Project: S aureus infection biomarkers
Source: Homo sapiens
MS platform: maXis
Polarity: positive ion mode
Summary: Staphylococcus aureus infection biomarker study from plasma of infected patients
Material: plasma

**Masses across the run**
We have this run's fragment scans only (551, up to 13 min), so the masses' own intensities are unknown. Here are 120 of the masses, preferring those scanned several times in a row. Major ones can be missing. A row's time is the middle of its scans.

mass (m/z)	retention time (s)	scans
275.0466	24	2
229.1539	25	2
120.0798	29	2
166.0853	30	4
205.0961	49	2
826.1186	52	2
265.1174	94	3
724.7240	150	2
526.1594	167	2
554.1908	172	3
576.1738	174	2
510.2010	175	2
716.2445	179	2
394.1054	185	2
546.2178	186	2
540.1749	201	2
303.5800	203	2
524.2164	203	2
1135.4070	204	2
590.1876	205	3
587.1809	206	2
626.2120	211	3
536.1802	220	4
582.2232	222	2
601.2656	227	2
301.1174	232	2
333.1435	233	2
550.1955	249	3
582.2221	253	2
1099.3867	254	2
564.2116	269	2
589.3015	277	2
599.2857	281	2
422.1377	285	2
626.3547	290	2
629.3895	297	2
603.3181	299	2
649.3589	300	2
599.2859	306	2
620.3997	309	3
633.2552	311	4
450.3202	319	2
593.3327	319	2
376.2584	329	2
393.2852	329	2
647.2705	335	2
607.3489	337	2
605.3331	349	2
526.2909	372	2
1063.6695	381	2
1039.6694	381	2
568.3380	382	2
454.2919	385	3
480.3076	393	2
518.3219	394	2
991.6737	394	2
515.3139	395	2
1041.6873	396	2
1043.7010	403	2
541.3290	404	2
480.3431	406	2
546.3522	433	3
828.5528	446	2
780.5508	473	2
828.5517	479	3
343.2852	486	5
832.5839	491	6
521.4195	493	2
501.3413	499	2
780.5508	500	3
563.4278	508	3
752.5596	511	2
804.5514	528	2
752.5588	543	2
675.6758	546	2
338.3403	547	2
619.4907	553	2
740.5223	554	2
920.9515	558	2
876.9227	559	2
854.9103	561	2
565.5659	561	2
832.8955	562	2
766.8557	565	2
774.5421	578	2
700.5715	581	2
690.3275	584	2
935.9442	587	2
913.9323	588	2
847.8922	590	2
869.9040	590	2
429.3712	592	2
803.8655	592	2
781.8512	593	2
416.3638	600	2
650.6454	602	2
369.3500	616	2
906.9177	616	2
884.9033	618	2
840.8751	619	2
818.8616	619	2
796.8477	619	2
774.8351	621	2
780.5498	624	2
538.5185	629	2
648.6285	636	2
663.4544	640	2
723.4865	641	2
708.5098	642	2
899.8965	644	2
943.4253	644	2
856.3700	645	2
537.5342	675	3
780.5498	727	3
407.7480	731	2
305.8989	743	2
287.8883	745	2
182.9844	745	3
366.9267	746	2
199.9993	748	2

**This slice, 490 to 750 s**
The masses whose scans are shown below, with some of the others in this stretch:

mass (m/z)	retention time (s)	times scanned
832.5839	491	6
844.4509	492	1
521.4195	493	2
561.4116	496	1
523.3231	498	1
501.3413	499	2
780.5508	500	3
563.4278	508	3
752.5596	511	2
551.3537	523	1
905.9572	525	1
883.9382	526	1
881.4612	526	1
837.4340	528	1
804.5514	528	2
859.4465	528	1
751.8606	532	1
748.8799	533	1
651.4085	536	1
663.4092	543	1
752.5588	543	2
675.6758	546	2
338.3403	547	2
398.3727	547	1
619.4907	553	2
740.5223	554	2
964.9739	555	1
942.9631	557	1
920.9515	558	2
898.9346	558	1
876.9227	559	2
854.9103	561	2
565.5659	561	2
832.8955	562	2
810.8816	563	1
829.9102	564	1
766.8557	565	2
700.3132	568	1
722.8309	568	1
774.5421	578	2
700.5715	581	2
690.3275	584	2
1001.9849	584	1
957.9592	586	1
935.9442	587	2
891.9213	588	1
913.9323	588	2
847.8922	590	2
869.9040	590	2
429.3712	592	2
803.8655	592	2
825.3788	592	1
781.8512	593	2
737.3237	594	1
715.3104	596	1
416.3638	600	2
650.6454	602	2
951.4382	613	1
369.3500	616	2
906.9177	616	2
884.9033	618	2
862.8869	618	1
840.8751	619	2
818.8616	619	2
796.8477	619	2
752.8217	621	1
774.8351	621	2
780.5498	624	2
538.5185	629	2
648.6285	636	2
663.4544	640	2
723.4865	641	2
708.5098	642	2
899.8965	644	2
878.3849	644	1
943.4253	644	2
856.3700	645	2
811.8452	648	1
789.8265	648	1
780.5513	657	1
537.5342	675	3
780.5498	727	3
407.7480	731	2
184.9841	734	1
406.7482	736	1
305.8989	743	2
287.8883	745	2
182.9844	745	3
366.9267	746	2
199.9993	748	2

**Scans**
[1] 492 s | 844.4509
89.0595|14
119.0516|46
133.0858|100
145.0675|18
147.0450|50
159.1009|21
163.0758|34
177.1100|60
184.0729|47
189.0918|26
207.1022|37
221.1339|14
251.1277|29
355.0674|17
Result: Small ions: 159.1009 C8H15O3+, 133.0858 C6H13O3+, 89.0595 C4H9O2+. Commonly read as 133.0858 (polyethylene glycol unit), though other structures fit. No formula scored well. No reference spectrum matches.

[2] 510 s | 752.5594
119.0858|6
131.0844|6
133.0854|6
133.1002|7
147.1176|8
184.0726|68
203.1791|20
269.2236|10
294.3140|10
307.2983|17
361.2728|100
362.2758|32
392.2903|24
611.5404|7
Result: The ion is C43H79NO7P+. Likely class: Glycerophospholipids.
Assigned peaks: m/z 131.0844 C10H11+ | m/z 133.1002 C10H13+ | m/z 184.0726 C5H15NO4P+ | m/z 203.1791 C15H23+ | m/z 269.2236 C20H29+ | m/z 294.3140 C20H40N+ | m/z 307.2983 C21H39O+ | m/z 361.2728 C23H37O3+

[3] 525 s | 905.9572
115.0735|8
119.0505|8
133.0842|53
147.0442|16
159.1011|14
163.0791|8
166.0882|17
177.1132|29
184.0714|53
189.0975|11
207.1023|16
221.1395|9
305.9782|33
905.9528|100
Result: Small ions: 159.1011 C8H15O3+. No formula scored well. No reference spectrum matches.

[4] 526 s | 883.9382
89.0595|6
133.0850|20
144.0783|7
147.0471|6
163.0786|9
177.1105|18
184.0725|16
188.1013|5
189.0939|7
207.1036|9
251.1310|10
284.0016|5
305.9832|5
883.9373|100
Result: Small ions: 89.0595 C4H9O2+. Commonly read as 89.0595 (polyethylene glycol unit), though other structures fit. No formula scored well. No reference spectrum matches.

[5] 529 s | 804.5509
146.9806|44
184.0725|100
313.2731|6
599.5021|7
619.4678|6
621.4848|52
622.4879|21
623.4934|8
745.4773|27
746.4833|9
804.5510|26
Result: The ion is C44H80NNaO8P+.
Assigned peaks: m/z 146.9806 C2H5NaO4P+ | m/z 313.2731 C19H37O3+ | m/z 621.4848 C41H65O4+ | m/z 804.5510 C44H80NNaO8P+ (precursor)

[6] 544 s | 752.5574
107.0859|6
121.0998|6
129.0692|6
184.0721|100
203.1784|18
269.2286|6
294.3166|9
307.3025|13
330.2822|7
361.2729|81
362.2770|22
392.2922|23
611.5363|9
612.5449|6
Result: The ion is C43H79NO7P+. Likely class: Glycerophospholipids.
Assigned peaks: m/z 121.0998 C9H13+ | m/z 129.0692 C10H9+ | m/z 184.0721 C5H15NO4P+ | m/z 203.1784 C15H23+ | m/z 361.2729 C23H37O3+ | m/z 392.2922 C27H38NO+ | m/z 611.5363 C41H71O3+ | m/z 612.5449 C37H75NO3P+

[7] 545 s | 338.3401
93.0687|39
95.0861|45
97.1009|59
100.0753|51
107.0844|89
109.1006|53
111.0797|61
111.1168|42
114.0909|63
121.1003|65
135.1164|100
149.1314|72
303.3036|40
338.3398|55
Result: Tentative: FA 22:1 amide (C22H43NO, [M+H]+).
Assigned peaks: m/z 97.1009 C7H13+ | m/z 100.0753 C5H10NO+ | m/z 107.0844 C8H11+ | m/z 109.1006 C8H13+ | m/z 111.1168 C8H15+ | m/z 114.0909 C6H12NO+ | m/z 121.1003 C9H13+ | m/z 135.1164 C10H15+ | m/z 149.1314 C11H17+ | m/z 303.3036 C22H39+ | m/z 338.3398 C22H44NO+ (precursor)

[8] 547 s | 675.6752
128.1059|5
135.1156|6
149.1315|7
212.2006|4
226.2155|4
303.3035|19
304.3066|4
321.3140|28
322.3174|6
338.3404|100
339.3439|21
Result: Comes out with scan 7, and together they fit one molecule, C22H43NO, as [M+H]+ there and [2M+H]+ here. The ion is then C44H87N2O2+.
Assigned peaks: m/z 128.1059 C7H14NO+ | m/z 135.1156 C10H15+ | m/z 149.1315 C11H17+ | m/z 212.2006 C13H26NO+ | m/z 226.2155 C14H28NO+ | m/z 303.3035 C22H39+ | m/z 321.3140 C22H41O+ | m/z 338.3404 C22H44NO+

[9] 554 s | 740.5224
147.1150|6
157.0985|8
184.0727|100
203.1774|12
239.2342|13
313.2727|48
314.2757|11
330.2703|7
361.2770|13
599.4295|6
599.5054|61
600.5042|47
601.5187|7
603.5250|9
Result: The ion is C41H75NO8P+. Likely class: Glycerophospholipids.
Assigned peaks: m/z 147.1150 C11H15+ | m/z 184.0727 C5H15NO4P+ | m/z 203.1774 C15H23+ | m/z 239.2342 C16H31O+ | m/z 313.2727 C19H37O3+ | m/z 600.5042 C35H71NO4P+

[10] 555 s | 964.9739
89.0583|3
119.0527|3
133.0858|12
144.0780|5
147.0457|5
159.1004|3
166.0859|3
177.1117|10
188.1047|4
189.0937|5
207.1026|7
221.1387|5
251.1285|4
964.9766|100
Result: Small ions: 166.0859 C9H12NO2+, 133.0858 C6H13O3+, 89.0583 C4H9O2+. Commonly read as 133.0858 (polyethylene glycol unit), 89.0583 (polyethylene glycol unit), though other structures fit. No formula scored well. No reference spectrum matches.

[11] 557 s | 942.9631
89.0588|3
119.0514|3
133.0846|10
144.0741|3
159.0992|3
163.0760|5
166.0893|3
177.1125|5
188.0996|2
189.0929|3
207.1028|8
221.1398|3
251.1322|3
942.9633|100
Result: Small ions: 89.0588 C4H9O2+. Commonly read as 89.0588 (polyethylene glycol unit), though other structures fit. No formula scored well. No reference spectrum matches.

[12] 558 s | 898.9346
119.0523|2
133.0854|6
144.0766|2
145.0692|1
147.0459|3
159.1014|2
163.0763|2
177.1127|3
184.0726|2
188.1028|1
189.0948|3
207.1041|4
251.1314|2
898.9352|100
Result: Small ions: 133.0854 C6H13O3+. Commonly read as 133.0854 (polyethylene glycol unit), though other structures fit. No formula scored well. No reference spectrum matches.

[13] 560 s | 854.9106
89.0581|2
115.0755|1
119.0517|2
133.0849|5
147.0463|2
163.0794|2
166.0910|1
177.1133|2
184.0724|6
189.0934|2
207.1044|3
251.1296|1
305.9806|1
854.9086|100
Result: Small ions: 115.0755 C6H11O2+. No formula scored well. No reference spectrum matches.

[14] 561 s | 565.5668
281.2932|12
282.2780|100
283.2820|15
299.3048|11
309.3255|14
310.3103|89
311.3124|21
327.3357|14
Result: Likely N-[2-(hexadecanoylamino)ethyl]octadecanamide, CCCCCCCCCCCCCCCCCC(=O)NCCNC(=O)CCCCCCCCCCCCCCC or a close isomer (C36H72N2O2, [M+H]+). Likely class: Fatty Acyls. A better scan would help confirm this.
Assigned peaks: m/z 281.2932 C18H37N2+ | m/z 282.2780 C18H36NO+ | m/z 299.3048 C18H39N2O+ | m/z 309.3255 C20H41N2+ | m/z 327.3357 C20H43N2O+

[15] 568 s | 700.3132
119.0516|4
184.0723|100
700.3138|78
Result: No formula scored well. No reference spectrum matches.

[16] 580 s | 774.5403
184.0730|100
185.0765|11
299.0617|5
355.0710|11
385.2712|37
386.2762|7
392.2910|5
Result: The ion is C45H77NO7P+. Likely class: Glycerophospholipids.
Assigned peaks: m/z 184.0730 C5H15NO4P+ | m/z 385.2712 C25H37O3+

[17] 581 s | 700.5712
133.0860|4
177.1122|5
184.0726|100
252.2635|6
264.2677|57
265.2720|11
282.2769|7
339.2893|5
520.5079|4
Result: hexosylceramide; HexCer 18:1;O2/16:0; C40H77NO8; [M+H]+.
Assigned peaks: m/z 264.2677 C18H34N+ | m/z 282.2769 C18H36NO+ | m/z 520.5079 C34H66NO2+

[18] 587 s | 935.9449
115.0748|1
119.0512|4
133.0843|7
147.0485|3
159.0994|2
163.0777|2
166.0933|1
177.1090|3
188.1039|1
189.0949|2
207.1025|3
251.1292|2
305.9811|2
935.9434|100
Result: Small ions: 115.0748 C6H11O2+. No formula scored well. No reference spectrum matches.

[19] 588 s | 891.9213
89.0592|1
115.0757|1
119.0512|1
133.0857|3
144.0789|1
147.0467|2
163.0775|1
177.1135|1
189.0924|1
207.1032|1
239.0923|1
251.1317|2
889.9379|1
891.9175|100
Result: Small ions: 144.0789 C10H10N+, 133.0857 C6H13O3+, 89.0592 C4H9O2+. Commonly read as 133.0857 (polyethylene glycol unit), 89.0592 (polyethylene glycol unit), though other structures fit. No formula scored well. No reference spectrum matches.

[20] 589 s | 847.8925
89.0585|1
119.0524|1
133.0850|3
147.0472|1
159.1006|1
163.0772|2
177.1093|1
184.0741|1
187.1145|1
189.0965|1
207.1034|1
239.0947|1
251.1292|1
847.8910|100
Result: Small ions: 159.1006 C8H15O3+, 89.0585 C4H9O2+. Commonly read as 89.0585 (polyethylene glycol unit), though other structures fit. No formula scored well. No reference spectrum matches.

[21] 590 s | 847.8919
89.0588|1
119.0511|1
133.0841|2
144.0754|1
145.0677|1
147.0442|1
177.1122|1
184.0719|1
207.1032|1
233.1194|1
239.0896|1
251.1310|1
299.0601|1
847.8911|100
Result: Small ions: 144.0754 C5H10N3O2+, 89.0588 C4H9O2+. Commonly read as 89.0588 (polyethylene glycol unit), though other structures fit. No formula scored well. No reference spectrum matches.

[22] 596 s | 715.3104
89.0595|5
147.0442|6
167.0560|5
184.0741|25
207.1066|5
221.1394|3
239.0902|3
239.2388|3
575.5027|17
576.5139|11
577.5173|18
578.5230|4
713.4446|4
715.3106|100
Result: Small ions: 89.0595 C4H9O2+. Commonly read as 89.0595 (polyethylene glycol unit), though other structures fit. No formula scored well. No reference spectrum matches.

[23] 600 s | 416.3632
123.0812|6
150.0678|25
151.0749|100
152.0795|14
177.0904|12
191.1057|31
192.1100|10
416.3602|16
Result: Small ions: 151.0749 C9H11O2+. Formula candidates: C24H51NO2P+ 0.13. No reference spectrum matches.

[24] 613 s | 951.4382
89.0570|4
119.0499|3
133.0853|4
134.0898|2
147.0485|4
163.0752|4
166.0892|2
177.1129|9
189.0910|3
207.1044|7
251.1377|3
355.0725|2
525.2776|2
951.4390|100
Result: Small ions: 133.0853 C6H13O3+. Commonly read as 133.0853 (polyethylene glycol unit), though other structures fit. No formula scored well. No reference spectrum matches.

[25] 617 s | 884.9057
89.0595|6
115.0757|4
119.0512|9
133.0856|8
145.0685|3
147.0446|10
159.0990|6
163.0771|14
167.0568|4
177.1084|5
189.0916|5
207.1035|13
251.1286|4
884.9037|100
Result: Small ions: 133.0856 C6H13O3+, 89.0595 C4H9O2+. Commonly read as 133.0856 (polyethylene glycol unit), 89.0595 (polyethylene glycol unit), though other structures fit. No formula scored well. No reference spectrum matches.

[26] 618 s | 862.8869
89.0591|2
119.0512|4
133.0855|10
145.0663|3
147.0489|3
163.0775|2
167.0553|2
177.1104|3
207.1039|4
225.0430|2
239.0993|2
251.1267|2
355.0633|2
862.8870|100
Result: Small ions: 133.0855 C6H13O3+, 89.0591 C4H9O2+. Commonly read as 133.0855 (polyethylene glycol unit), 89.0591 (polyethylene glycol unit), though other structures fit. No formula scored well. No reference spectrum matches.

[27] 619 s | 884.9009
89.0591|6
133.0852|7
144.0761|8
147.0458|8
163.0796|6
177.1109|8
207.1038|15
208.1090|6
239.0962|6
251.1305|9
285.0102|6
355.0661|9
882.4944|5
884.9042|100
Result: Small ions: 133.0852 C6H13O3+, 89.0591 C4H9O2+. Commonly read as 133.0852 (polyethylene glycol unit), 89.0591 (polyethylene glycol unit), though other structures fit. No formula scored well. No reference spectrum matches.

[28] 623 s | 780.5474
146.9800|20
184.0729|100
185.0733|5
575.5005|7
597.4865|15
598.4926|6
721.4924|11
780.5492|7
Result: Best ion formula, uncertain: C42H80NNaO8P+. Likely class: Glycerophospholipids.
Assigned peaks: m/z 146.9800 C2H5NaO4P+ | m/z 575.5005 C37H67O4+ | m/z 597.4865 C39H65O4+ | m/z 780.5492 C42H80NNaO8P+ (precursor)

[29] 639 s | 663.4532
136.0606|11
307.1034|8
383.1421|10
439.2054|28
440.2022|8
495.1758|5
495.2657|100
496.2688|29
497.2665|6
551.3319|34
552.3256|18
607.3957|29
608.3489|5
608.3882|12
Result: Best ion formula, uncertain: C42H64O4P+. This ion alone may not settle the call.

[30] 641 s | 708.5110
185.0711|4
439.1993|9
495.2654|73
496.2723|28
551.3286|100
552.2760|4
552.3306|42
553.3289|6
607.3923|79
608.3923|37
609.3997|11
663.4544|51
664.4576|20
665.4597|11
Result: Formula candidates: C51H66NO+ 0.12. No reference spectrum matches.

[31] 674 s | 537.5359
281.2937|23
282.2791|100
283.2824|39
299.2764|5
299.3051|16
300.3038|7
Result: The ion is C34H69N2O2+. A better scan would help confirm this.

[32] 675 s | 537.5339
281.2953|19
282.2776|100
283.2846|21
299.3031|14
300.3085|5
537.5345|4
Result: Tentatively N-[2-(hexadecanoylamino)ethyl]hexadecanamide, CCCCCCCCCCCCCCCC(=O)NCCNC(=O)CCCCCCCCCCCCCCC or a related isomer (C34H68N2O2, [M+H]+). Likely class: Fatty Acyls.
Assigned peaks: m/z 282.2776 C18H36NO+ | m/z 299.3031 C18H39N2O+ | m/z 537.5345 C34H69N2O2+ (precursor)

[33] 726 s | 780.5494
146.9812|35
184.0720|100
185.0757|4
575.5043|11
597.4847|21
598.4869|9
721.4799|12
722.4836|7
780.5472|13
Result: Best ion formula, uncertain: C42H80NNaO8P+. Likely class: Glycerophospholipids.
Assigned peaks: m/z 146.9812 C2H5NaO4P+ | m/z 575.5043 C40H65NO+• | m/z 780.5472 C42H80NNaO8P+ (precursor)

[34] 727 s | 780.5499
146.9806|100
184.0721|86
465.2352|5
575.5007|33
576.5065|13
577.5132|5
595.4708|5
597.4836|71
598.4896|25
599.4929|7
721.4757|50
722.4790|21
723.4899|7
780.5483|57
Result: Ion C42H80NNaO8P+, likely [M+Na]+ of C42H80NO8P; structure open.
Assigned peaks: m/z 146.9806 C2H5NaO4P+ | m/z 465.2352 C23H39NaO6P+ | m/z 575.5007 C37H67O4+ | m/z 595.4708 C39H63O4+ | m/z 721.4757 C39H71NaO8P+ | m/z 723.4899 C39H73NaO8P+ | m/z 780.5483 C42H80NNaO8P+ (precursor)

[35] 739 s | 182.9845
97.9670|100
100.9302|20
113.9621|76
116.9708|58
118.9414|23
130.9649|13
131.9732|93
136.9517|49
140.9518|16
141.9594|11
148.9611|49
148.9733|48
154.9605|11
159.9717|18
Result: Likely inorganic or metal-containing ion.

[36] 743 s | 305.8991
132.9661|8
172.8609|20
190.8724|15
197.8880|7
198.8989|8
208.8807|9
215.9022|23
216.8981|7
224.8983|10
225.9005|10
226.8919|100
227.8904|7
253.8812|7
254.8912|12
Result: Likely inorganic or metal-containing ion.

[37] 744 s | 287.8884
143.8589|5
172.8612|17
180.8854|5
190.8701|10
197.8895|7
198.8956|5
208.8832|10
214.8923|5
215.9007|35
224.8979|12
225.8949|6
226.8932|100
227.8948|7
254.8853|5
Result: Likely inorganic or metal-containing ion.

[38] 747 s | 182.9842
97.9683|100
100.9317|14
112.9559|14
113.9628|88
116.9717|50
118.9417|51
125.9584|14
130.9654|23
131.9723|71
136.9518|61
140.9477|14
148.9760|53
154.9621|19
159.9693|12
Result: Likely inorganic or metal-containing ion.

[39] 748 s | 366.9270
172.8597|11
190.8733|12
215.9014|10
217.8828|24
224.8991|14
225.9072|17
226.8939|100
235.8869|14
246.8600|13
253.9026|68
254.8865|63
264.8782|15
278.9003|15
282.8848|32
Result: Likely inorganic or metal-containing ion.

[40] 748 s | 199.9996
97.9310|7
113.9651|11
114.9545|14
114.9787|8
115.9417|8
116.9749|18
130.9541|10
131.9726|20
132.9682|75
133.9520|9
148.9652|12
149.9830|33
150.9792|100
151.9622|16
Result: Likely inorganic or metal-containing ion.

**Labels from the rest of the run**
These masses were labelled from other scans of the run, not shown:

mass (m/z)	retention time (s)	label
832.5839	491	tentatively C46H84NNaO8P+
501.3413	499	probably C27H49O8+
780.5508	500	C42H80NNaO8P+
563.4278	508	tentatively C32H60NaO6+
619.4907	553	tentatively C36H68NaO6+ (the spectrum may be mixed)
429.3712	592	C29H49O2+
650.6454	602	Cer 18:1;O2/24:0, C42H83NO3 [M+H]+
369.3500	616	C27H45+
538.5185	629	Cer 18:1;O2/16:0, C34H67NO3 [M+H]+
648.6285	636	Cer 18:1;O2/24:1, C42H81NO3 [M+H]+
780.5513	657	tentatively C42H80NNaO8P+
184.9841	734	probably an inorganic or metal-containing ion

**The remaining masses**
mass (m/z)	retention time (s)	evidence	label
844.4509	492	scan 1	unlabelled
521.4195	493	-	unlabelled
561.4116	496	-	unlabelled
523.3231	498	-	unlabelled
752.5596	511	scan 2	C43H79NO7P+
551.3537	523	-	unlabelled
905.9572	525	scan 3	unlabelled
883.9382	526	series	probably a PEG-type polymer or detergent, one of a series with steps of C2H4O
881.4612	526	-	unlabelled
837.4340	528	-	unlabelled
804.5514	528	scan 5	C44H80NNaO8P+
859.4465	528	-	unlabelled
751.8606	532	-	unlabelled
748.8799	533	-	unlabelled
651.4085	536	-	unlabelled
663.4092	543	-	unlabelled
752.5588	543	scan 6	C43H79NO7P+
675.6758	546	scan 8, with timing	probably [2M+H]+ of the molecule that gives 338.3403 (tentatively FA 22:1 amide or an isomer), usually a lab contaminant
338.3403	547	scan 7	tentatively FA 22:1 amide or an isomer, C22H43NO [M+H]+, usually a lab contaminant
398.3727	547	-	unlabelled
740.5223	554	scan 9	C41H75NO8P+
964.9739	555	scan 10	unlabelled
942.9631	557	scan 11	unlabelled
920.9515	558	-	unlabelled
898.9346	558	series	probably a PEG-type polymer or detergent, one of a series with steps of C2H4O
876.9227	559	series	probably a PEG-type polymer or detergent, one of a series with steps of C2H4O
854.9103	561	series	probably a PEG-type polymer or detergent, one of a series with steps of C2H4O
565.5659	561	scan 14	likely N-[2-(hexadecanoylamino)ethyl]octadecanamide or an isomer, C36H72N2O2 [M+H]+, usually a lab contaminant
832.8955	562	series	probably a PEG-type polymer or detergent, one of a series with steps of C2H4O
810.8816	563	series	probably a PEG-type polymer or detergent, one of a series with steps of C2H4O
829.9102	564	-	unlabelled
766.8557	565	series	probably a PEG-type polymer or detergent, one of a series with steps of C2H4O
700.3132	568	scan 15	unlabelled
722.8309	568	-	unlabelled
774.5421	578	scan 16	C45H77NO7P+
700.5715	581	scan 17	HexCer 18:1;O2/16:0, C40H77NO8 [M+H]+
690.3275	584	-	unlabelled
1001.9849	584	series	probably a PEG-type polymer or detergent, one of a series with steps of C2H4O
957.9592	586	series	probably a PEG-type polymer or detergent, one of a series with steps of C2H4O
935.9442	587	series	probably a PEG-type polymer or detergent, one of a series with steps of C2H4O
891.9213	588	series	probably a PEG-type polymer or detergent, one of a series with steps of C2H4O
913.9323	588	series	probably a PEG-type polymer or detergent, one of a series with steps of C2H4O
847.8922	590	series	probably a PEG-type polymer or detergent, one of a series with steps of C2H4O
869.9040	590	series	probably a PEG-type polymer or detergent, one of a series with steps of C2H4O
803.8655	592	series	probably a PEG-type polymer or detergent, one of a series with steps of C2H4O
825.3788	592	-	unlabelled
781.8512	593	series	probably a PEG-type polymer or detergent, one of a series with steps of C2H4O
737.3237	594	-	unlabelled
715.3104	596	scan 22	unlabelled
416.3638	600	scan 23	unlabelled
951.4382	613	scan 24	unlabelled
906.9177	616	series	probably a PEG-type polymer or detergent, one of a series with steps of C2H4O
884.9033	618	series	probably a PEG-type polymer or detergent, one of a series with steps of C2H4O
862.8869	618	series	probably a PEG-type polymer or detergent, one of a series with steps of C2H4O
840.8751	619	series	probably a PEG-type polymer or detergent, one of a series with steps of C2H4O
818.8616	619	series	probably a PEG-type polymer or detergent, one of a series with steps of C2H4O
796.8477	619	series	probably a PEG-type polymer or detergent, one of a series with steps of C2H4O
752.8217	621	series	probably a PEG-type polymer or detergent, one of a series with steps of C2H4O
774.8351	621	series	probably a PEG-type polymer or detergent, one of a series with steps of C2H4O
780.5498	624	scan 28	tentatively C42H80NNaO8P+
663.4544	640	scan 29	tentatively C42H64O4P+
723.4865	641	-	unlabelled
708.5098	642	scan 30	unlabelled
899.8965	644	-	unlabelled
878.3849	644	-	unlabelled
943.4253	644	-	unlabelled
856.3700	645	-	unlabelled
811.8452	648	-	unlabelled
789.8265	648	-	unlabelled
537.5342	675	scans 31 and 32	tentatively N-[2-(hexadecanoylamino)ethyl]hexadecanamide or an isomer, C34H68N2O2 [M+H]+, usually a lab contaminant
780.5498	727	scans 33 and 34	probably C42H80NO8P [M+Na]+
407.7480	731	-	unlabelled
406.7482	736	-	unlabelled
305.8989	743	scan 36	probably an inorganic or metal-containing ion
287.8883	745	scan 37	probably an inorganic or metal-containing ion
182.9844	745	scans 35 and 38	probably an inorganic or metal-containing ion
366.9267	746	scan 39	probably an inorganic or metal-containing ion
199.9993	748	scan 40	probably an inorganic or metal-containing ion

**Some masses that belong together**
- At 547 s, 2 masses probably come from one molecule, tentatively FA 22:1 amide or an isomer (C22H43NO), usually a lab contaminant: 338.3403 [M+H]+ and 675.6758 [2M+H]+.